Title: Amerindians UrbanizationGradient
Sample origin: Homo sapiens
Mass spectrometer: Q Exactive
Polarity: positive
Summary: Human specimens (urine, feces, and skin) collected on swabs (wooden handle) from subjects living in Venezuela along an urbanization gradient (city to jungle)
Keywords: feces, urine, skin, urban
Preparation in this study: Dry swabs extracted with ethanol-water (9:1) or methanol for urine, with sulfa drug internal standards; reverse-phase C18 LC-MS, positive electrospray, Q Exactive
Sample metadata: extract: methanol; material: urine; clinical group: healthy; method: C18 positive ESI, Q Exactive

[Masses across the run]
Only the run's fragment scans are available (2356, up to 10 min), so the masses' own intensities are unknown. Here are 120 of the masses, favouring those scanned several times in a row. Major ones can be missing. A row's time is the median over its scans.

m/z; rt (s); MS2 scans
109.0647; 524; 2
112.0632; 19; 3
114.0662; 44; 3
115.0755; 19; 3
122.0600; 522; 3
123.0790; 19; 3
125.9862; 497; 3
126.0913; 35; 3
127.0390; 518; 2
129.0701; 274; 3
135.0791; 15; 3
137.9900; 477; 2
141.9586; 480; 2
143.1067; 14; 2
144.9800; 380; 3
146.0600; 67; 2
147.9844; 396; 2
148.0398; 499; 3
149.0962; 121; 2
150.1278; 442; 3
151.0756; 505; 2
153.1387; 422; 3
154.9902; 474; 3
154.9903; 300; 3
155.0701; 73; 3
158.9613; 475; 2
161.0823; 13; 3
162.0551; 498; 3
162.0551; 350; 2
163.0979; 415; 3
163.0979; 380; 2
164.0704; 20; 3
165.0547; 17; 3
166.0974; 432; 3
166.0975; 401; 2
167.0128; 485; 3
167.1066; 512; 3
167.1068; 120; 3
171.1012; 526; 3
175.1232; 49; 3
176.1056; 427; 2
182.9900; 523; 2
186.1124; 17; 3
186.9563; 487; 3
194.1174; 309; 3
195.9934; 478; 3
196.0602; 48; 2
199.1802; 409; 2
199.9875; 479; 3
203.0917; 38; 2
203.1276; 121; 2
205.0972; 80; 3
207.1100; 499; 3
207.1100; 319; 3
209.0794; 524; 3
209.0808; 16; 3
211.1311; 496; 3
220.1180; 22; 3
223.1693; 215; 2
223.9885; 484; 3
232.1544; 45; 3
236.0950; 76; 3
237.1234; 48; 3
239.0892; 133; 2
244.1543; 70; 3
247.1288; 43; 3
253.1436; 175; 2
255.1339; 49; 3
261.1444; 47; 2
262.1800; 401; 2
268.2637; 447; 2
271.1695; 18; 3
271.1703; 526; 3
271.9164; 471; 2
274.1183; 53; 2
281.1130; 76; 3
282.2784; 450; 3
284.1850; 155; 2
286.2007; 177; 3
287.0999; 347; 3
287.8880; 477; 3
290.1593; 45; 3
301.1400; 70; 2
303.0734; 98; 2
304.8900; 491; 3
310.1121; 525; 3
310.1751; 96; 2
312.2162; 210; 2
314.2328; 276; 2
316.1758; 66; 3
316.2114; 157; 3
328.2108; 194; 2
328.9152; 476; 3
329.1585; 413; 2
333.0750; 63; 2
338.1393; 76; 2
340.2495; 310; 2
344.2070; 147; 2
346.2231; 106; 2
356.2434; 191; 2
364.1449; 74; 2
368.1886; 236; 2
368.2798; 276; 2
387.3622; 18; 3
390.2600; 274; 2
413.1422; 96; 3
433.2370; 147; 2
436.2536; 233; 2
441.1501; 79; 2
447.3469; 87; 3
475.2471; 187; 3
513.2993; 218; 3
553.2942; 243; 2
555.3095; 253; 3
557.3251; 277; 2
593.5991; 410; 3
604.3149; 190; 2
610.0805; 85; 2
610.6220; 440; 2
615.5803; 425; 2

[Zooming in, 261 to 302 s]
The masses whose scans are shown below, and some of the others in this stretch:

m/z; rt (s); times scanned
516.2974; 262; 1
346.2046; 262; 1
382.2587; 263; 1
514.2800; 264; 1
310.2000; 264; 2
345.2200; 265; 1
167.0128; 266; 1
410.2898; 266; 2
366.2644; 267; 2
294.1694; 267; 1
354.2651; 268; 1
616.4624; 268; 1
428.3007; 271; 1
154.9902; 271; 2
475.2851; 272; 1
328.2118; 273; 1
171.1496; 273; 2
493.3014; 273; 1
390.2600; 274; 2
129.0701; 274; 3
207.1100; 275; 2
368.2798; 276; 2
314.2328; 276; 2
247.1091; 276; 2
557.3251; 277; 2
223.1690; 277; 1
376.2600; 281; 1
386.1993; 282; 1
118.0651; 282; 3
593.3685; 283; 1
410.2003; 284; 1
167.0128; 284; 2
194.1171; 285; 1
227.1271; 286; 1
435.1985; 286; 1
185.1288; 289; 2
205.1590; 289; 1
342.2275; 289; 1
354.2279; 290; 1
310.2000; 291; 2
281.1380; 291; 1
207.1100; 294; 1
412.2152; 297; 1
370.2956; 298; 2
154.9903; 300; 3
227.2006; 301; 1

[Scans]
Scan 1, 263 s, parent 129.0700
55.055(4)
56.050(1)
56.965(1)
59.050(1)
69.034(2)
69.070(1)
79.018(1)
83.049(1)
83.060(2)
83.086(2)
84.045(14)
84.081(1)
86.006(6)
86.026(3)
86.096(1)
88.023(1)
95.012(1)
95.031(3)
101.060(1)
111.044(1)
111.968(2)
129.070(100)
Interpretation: Best ion formula, uncertain: C10H9+.

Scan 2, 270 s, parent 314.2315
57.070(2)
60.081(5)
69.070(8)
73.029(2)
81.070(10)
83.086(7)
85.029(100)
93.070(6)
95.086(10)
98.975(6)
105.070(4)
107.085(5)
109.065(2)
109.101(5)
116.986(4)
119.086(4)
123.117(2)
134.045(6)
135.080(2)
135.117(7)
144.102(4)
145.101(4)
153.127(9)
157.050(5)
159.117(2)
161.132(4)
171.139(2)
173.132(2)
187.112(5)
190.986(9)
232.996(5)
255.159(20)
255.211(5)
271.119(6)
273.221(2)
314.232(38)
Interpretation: Lipid: CAR 10:1 (C17H31NO4, [M+H]+).
Assigned peaks:
- m/z 60.081 C3H10N+
- m/z 69.070 C5H9+
- m/z 81.070 C6H9+
- m/z 83.086 C6H11+
- m/z 85.029 C4H5O2+
- m/z 93.070 C7H9+
- m/z 95.086 C7H11+
- m/z 105.070 C8H9+
- m/z 107.085 C8H11+
- m/z 109.101 C8H13+
- m/z 119.086 C9H11+
- m/z 134.045 C4H8NO4+
- m/z 135.117 C10H15+
- m/z 153.127 C10H17O+
- m/z 157.050 C7H9O4+
- m/z 255.159 C14H23O4+ loss of C3H9N
- m/z 314.232 C17H32NO4+ precursor

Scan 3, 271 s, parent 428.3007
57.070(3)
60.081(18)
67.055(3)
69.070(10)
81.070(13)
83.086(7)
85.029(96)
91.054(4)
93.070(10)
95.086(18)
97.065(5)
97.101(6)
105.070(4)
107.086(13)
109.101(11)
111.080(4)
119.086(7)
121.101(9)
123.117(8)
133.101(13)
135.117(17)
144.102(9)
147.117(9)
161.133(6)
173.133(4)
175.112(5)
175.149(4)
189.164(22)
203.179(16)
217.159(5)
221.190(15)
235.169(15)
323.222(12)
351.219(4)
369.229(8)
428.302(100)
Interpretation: Fragments are those of a acylcarnitine. Mass fits CAR 16:2;O2, C23H41NO6, as [M+H]+.
Assigned peaks:
- m/z 60.081 C3H10N+
- m/z 69.070 C5H9+
- m/z 81.070 C6H9+
- m/z 83.086 C6H11+
- m/z 85.029 C4H5O2+
- m/z 91.054 C7H7+
- m/z 93.070 C7H9+
- m/z 95.086 C7H11+
- m/z 97.065 C6H9O+
- m/z 97.101 C7H13+
- m/z 105.070 C8H9+
- m/z 107.086 C8H11+
- m/z 109.101 C8H13+
- m/z 111.080 C7H11O+
- m/z 119.086 C9H11+
- m/z 121.101 C9H13+
- m/z 123.117 C9H15+
- m/z 133.101 C10H13+
- m/z 135.117 C10H15+
- m/z 144.102 C7H14NO2+
- m/z 147.117 C11H15+
- m/z 161.133 C12H17+
- m/z 173.133 C13H17+
- m/z 175.112 C12H15O+
- m/z 175.149 C13H19+
- m/z 189.164 C14H21+
- m/z 203.179 C15H23+
- m/z 217.159 C15H21O+
- m/z 221.190 C15H25O+
- m/z 235.169 C15H23O2+
- m/z 323.222 C19H31O4+
- m/z 369.229 C20H33O6+ loss of C3H9N
- m/z 428.302 C23H42NO6+ precursor

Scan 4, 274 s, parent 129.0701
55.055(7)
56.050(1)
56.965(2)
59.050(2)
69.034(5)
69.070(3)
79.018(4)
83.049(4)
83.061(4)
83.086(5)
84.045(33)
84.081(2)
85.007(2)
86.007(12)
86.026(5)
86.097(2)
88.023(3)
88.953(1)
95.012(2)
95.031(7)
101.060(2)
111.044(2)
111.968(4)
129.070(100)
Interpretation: Best ion formula, uncertain: C10H9+.

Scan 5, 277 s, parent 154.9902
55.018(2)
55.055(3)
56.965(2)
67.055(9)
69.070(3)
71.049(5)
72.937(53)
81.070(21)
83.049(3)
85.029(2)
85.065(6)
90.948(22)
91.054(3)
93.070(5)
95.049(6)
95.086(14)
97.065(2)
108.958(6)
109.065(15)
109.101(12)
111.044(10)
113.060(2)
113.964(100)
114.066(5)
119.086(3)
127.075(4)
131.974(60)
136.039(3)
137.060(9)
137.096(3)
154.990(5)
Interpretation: Reads as inorganic or metal-containing ion.

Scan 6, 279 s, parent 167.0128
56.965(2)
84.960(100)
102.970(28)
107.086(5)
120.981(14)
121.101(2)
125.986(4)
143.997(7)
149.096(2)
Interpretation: Reads as inorganic or metal-containing ion.

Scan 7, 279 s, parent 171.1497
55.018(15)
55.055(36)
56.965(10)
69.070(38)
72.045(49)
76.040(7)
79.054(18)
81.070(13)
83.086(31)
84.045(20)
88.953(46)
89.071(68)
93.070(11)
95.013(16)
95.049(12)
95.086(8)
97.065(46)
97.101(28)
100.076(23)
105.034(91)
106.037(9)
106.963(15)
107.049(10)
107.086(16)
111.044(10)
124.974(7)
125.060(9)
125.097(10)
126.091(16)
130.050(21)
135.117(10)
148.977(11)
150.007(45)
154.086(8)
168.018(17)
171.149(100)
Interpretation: Likely formula C9H18N2O ([M+H]+, ion C9H19N2O+). A better scan would help confirm this.
Assigned peaks:
- m/z 55.018 C3H3O+
- m/z 55.055 C4H7+
- m/z 69.070 C5H9+
- m/z 72.045 C3H6NO+ loss of C6H13N
- m/z 79.054 C6H7+
- m/z 81.070 C6H9+ loss of C3H10N2O
- m/z 83.086 C6H11+ loss of C3H8N2O
- m/z 84.045 C4H6NO+ loss of C5H13N
- m/z 89.071 C3H9N2O+ loss of C6H10
- m/z 93.070 C7H9+
- m/z 95.086 C7H11+ loss of C2H8N2O
- m/z 97.065 C6H9O+ loss of C3H10N2
- m/z 97.101 C7H13+ loss of C2H6N2O
- m/z 100.076 C5H10NO+ loss of C4H9N
- m/z 107.086 C8H11+
- m/z 125.097 C8H13O+ loss of CH6N2
- m/z 126.091 C7H12NO+ loss of C2H7N
- m/z 171.149 C9H19N2O+ precursor

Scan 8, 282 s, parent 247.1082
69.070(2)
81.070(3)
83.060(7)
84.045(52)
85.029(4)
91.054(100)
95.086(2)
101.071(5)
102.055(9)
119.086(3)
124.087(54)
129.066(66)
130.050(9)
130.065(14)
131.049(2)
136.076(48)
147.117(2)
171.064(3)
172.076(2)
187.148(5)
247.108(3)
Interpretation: [M+H]+ of C13H14N2O3, probably Antineoplaston A10, O=C1CCC(NC(=O)Cc2ccccc2)C(=O)N1.
Assigned peaks:
- m/z 83.060 C4H7N2+
- m/z 84.045 C4H6NO+
- m/z 91.054 C7H7+ benzyl/tropylium
- m/z 101.071 C4H9N2O+
- m/z 102.055 C4H8NO2+
- m/z 129.066 C5H9N2O2+ (piece *NC1CCC(=O)NC1=O)
- m/z 130.050 C5H8NO3+
- m/z 130.065 C9H8N+
- m/z 136.076 C8H10NO+ (piece *NC(=O)Cc1ccccc1)
- m/z 247.108 C13H15N2O3+ precursor
Candidates, with the chance of each:
- 0.78 Antineoplaston A10, O=C1CCC(NC(=O)Cc2ccccc2)C(=O)N1 as [M+H]+
- 0.14 Phenylacetylglutamine, NC(=O)CCC(NC(=O)Cc1ccccc1)C(=O)O as [M+H-H2O]+
- 0.08 something else

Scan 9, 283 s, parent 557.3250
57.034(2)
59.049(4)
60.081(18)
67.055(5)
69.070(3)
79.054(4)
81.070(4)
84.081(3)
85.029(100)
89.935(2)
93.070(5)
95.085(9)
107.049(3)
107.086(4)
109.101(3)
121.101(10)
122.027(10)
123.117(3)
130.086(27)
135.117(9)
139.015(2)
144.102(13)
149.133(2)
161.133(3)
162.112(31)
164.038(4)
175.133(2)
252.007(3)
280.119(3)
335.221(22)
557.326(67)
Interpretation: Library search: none. Ranked ion formulas (unconfirmed): C28H49N2O7S+, score 0.09. Small ions: 135.117 C10H15+, 121.101 C9H13+, 95.085 C7H11+, 85.029 C4H5O2+, 60.081 C3H10N+. Often a marker: 85.029 (the acylcarnitine marker); isomers are possible.

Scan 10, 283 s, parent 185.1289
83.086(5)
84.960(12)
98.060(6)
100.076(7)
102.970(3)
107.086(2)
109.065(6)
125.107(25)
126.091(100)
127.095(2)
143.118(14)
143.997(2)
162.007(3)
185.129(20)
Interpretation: Likely formula C9H16N2O2 ([M+H]+, ion C9H17N2O2+).
Assigned peaks:
- m/z 83.086 C6H11+
- m/z 98.060 C5H8NO+ loss of C4H9NO
- m/z 100.076 C5H10NO+ loss of C4H7NO
- m/z 109.065 C7H9O+ loss of C2H8N2O
- m/z 125.107 C7H13N2+ loss of C2H4O2
- m/z 126.091 C7H12NO+ loss of C2H5NO
- m/z 143.118 C7H15N2O+ loss of C2H2O
- m/z 185.129 C9H17N2O2+ precursor
Candidates for C9H16N2O2 [M+H]+, with the chance of each:
- 0.35 N-[3-(2-oxopyrrolidin-1-yl)propyl]acetamide, CC(=O)NCCCN1CCCC1=O
- 0.65 something else

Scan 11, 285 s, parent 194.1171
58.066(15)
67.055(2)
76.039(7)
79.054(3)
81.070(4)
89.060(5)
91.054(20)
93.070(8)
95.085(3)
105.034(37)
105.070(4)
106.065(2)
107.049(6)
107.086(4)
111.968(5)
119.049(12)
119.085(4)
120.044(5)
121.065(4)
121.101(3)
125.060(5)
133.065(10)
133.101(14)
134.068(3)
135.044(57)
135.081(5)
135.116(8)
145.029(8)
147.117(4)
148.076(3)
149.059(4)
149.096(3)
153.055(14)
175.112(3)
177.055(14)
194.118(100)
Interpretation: Best ion formula, uncertain: C11H16NO2+.
Assigned peaks:
- m/z 58.066 C3H8N+
- m/z 76.039 C2H6NO2+
- m/z 79.054 C6H7+
- m/z 81.070 C6H9+
- m/z 91.054 C7H7+
- m/z 93.070 C7H9+
- m/z 95.085 C7H11+ loss of C4H5NO2
- m/z 105.034 C7H5O+ loss of C4H11NO
- m/z 105.070 C8H9+ loss of C3H7NO2
- m/z 107.049 C7H7O+ loss of C4H9NO
- m/z 107.086 C8H11+ loss of C3H5NO2
- m/z 119.049 C8H7O+ loss of C3H9NO
- m/z 119.085 C9H11+ loss of C2H5NO2
- m/z 120.044 C7H6NO+ loss of C4H10O
- m/z 121.065 C8H9O+ loss of C3H7NO
- m/z 121.101 C9H13+ loss of C2H3NO2
- m/z 125.060 C7H9O2+ loss of C4H7N
- m/z 133.065 C9H9O+ loss of C2H7NO
- m/z 133.101 C10H13+ loss of CH3NO2
- m/z 135.044 C8H7O2+ loss of C3H9N
- m/z 135.081 C9H11O+ loss of C2H5NO
- m/z 135.116 C10H15+ loss of CHNO2
- m/z 148.076 C9H10NO+ loss of C2H6O
- m/z 149.059 C9H9O2+ loss of C2H7N
- m/z 149.096 C10H13O+ loss of CH3NO
- m/z 194.118 C11H16NO2+ precursor

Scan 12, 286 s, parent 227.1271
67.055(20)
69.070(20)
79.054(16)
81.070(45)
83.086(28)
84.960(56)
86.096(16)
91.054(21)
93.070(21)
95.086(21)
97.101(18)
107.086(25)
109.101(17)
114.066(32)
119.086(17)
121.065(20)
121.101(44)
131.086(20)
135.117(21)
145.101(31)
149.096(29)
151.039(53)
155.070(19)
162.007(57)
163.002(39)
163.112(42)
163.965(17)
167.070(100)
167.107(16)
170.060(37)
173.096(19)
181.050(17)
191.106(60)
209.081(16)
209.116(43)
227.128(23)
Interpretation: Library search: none. Formula: undetermined. Neutral losses: H2O to 209.116, 2 H2O to 191.106, CH2O2 + H2O to 163.112, C6H10O4 to 81.070. Small ions: 135.117 C10H15+, 121.101 C9H13+, 121.065 C8H9O+, 119.086 C9H11+, 109.101 C8H13+, 107.086 C8H11+, 97.101 C7H13+, 95.086 C7H11+, 93.070 C7H9+, 91.054 C7H7+, 86.096 C5H12N+, 83.086 C6H11+, 81.070 C6H9+, 79.054 C6H7+, 69.070 C5H9+, 67.055 C5H7+. Often a marker: 91.054 (benzyl or tropylium), 86.096 (leucine or isoleucine immonium); isomers are possible.

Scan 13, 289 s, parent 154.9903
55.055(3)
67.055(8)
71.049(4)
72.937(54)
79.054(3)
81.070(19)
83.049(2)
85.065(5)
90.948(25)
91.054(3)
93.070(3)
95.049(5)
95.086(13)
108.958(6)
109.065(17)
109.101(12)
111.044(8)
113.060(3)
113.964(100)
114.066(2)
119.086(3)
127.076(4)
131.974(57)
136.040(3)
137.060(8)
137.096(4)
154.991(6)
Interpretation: Reads as inorganic or metal-containing ion.

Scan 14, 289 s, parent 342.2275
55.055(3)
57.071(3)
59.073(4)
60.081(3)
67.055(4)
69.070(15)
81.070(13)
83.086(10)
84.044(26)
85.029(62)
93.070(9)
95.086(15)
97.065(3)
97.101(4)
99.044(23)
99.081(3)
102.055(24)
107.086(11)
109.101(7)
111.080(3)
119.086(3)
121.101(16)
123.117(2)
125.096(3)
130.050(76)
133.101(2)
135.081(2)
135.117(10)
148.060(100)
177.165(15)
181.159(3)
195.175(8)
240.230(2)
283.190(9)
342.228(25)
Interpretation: Lipid: CAR 11:2;O (C18H31NO5, [M+H]+).
Assigned peaks:
- m/z 69.070 C5H9+
- m/z 81.070 C6H9+
- m/z 83.086 C6H11+
- m/z 84.044 C4H6NO+
- m/z 85.029 C4H5O2+
- m/z 93.070 C7H9+
- m/z 95.086 C7H11+
- m/z 99.044 C5H7O2+
- m/z 102.055 C4H8NO2+
- m/z 107.086 C8H11+
- m/z 109.101 C8H13+
- m/z 121.101 C9H13+
- m/z 130.050 C5H8NO3+
- m/z 135.117 C10H15+
- m/z 148.060 C5H10NO4+
- m/z 177.165 C13H21+
- m/z 195.175 C13H23O+
- m/z 283.190 C16H27O4+ loss of C2H5NO
- m/z 342.228 C18H32NO5+ precursor

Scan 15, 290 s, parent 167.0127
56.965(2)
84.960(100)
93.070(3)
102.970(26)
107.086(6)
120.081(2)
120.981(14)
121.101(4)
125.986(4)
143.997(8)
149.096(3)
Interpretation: Reads as inorganic or metal-containing ion.

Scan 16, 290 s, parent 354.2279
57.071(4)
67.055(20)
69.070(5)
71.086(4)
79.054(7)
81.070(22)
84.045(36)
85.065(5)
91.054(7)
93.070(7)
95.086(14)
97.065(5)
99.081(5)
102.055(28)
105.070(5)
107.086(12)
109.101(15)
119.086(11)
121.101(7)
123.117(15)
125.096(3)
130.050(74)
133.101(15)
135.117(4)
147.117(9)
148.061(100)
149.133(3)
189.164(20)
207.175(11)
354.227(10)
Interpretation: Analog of FA 16:3 amide of glutamic acid; mass difference -26.0157, -C2H2. Ion C19H32NO5+, neutral C19H31NO5. Likely change: C2H2 fewer. The link is tentative.
Assigned peaks:
- m/z 57.071 C4H9+
- m/z 67.055 C5H7+
- m/z 69.070 C5H9+
- m/z 71.086 C5H11+
- m/z 79.054 C6H7+
- m/z 81.070 C6H9+
- m/z 84.045 C4H6NO+
- m/z 85.065 C5H9O+
- m/z 91.054 C7H7+
- m/z 93.070 C7H9+
- m/z 95.086 C7H11+
- m/z 97.065 C6H9O+
- m/z 102.055 C4H8NO2+
- m/z 105.070 C8H9+
- m/z 107.086 C8H11+
- m/z 109.101 C8H13+
- m/z 119.086 C9H11+
- m/z 121.101 C9H13+
- m/z 123.117 C9H15+
- m/z 125.096 C8H13O+
- m/z 130.050 C5H8NO3+
- m/z 133.101 C10H13+
- m/z 135.117 C10H15+
- m/z 147.117 C11H15+
- m/z 148.061 C5H10NO4+
- m/z 149.133 C11H17+
- m/z 189.164 C14H21+
- m/z 207.175 C14H23O+
- m/z 354.227 C19H32NO5+ precursor

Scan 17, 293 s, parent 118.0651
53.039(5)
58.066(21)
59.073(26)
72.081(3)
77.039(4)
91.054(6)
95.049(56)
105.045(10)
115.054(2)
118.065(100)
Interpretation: Composition C8H8N+; not identified further.

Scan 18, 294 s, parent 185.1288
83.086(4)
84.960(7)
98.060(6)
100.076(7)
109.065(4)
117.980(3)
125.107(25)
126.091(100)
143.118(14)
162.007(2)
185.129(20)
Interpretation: Likely formula C9H16N2O2 ([M+H]+, ion C9H17N2O2+).
Assigned peaks:
- m/z 83.086 C6H11+
- m/z 98.060 C5H8NO+ loss of C4H9NO
- m/z 100.076 C5H10NO+ loss of C4H7NO
- m/z 109.065 C7H9O+ loss of C2H8N2O
- m/z 125.107 C7H13N2+ loss of C2H4O2
- m/z 126.091 C7H12NO+ loss of C2H5NO
- m/z 143.118 C7H15N2O+ loss of C2H2O
- m/z 185.129 C9H17N2O2+ precursor
Candidates for C9H16N2O2 [M+H]+, with the chance of each:
- 0.43 N-[3-(2-oxopyrrolidin-1-yl)propyl]acetamide, CC(=O)NCCCN1CCCC1=O
- 0.57 something else

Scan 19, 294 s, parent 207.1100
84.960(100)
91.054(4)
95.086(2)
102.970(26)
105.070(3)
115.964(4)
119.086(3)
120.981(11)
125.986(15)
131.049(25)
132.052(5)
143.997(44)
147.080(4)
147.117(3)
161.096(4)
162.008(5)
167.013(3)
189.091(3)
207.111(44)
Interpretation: Best ion formula, uncertain: C9H16N2NaO2+. Another ion of the same compound would help confirm this. Much of the strong signal is not assigned to this ion.

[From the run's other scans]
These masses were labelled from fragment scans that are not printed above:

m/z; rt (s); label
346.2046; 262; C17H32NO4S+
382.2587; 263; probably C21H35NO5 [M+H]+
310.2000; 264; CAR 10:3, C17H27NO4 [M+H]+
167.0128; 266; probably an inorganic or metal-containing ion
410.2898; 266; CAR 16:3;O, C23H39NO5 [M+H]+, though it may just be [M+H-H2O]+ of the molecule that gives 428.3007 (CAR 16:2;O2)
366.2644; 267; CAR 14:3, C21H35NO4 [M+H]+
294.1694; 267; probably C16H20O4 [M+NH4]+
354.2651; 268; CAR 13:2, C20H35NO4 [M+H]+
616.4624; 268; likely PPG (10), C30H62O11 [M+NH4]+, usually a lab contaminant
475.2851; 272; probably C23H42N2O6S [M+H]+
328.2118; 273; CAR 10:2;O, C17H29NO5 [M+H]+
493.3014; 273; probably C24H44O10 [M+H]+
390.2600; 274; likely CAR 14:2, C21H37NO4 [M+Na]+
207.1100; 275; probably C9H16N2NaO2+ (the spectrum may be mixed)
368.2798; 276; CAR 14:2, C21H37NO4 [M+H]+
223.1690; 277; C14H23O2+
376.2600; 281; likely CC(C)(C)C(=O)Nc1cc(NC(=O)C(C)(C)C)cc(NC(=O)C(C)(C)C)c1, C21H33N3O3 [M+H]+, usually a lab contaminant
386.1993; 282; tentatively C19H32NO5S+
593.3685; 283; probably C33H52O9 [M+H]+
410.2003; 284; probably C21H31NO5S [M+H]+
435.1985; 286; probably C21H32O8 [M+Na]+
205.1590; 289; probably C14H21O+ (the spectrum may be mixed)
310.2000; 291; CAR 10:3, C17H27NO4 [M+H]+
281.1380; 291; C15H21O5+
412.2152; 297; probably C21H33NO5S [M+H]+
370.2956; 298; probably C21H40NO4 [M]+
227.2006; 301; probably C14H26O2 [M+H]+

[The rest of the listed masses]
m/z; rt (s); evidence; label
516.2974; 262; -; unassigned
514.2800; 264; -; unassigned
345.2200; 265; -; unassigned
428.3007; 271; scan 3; CAR 16:2;O2, C23H41NO6 [M+H]+
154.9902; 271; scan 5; probably an inorganic or metal-containing ion
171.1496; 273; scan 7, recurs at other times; probably C9H18N2O [M+H]+ (perhaps background, or a peak's tail)
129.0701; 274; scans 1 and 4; tentatively C10H9+
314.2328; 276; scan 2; CAR 10:1, C17H31NO4 [M+H]+
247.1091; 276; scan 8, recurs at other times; likely Antineoplaston A10, C13H14N2O3 [M+H]+ (perhaps background, or a peak's tail)
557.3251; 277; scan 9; unassigned
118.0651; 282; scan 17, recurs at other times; probably C8H8N+ (perhaps background, or a peak's tail)
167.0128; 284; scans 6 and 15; probably an inorganic or metal-containing ion
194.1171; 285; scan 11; tentatively C11H16NO2+
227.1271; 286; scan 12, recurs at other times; unassigned (perhaps background, or a peak's tail)
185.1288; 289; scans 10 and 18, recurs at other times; probably C9H16N2O2 [M+H]+ (perhaps background, or a peak's tail)
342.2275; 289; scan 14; CAR 11:2;O, C18H31NO5 [M+H]+
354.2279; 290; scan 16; C19H32NO5+
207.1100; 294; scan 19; tentatively C9H16N2NaO2+ (the spectrum may be mixed)
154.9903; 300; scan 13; probably an inorganic or metal-containing ion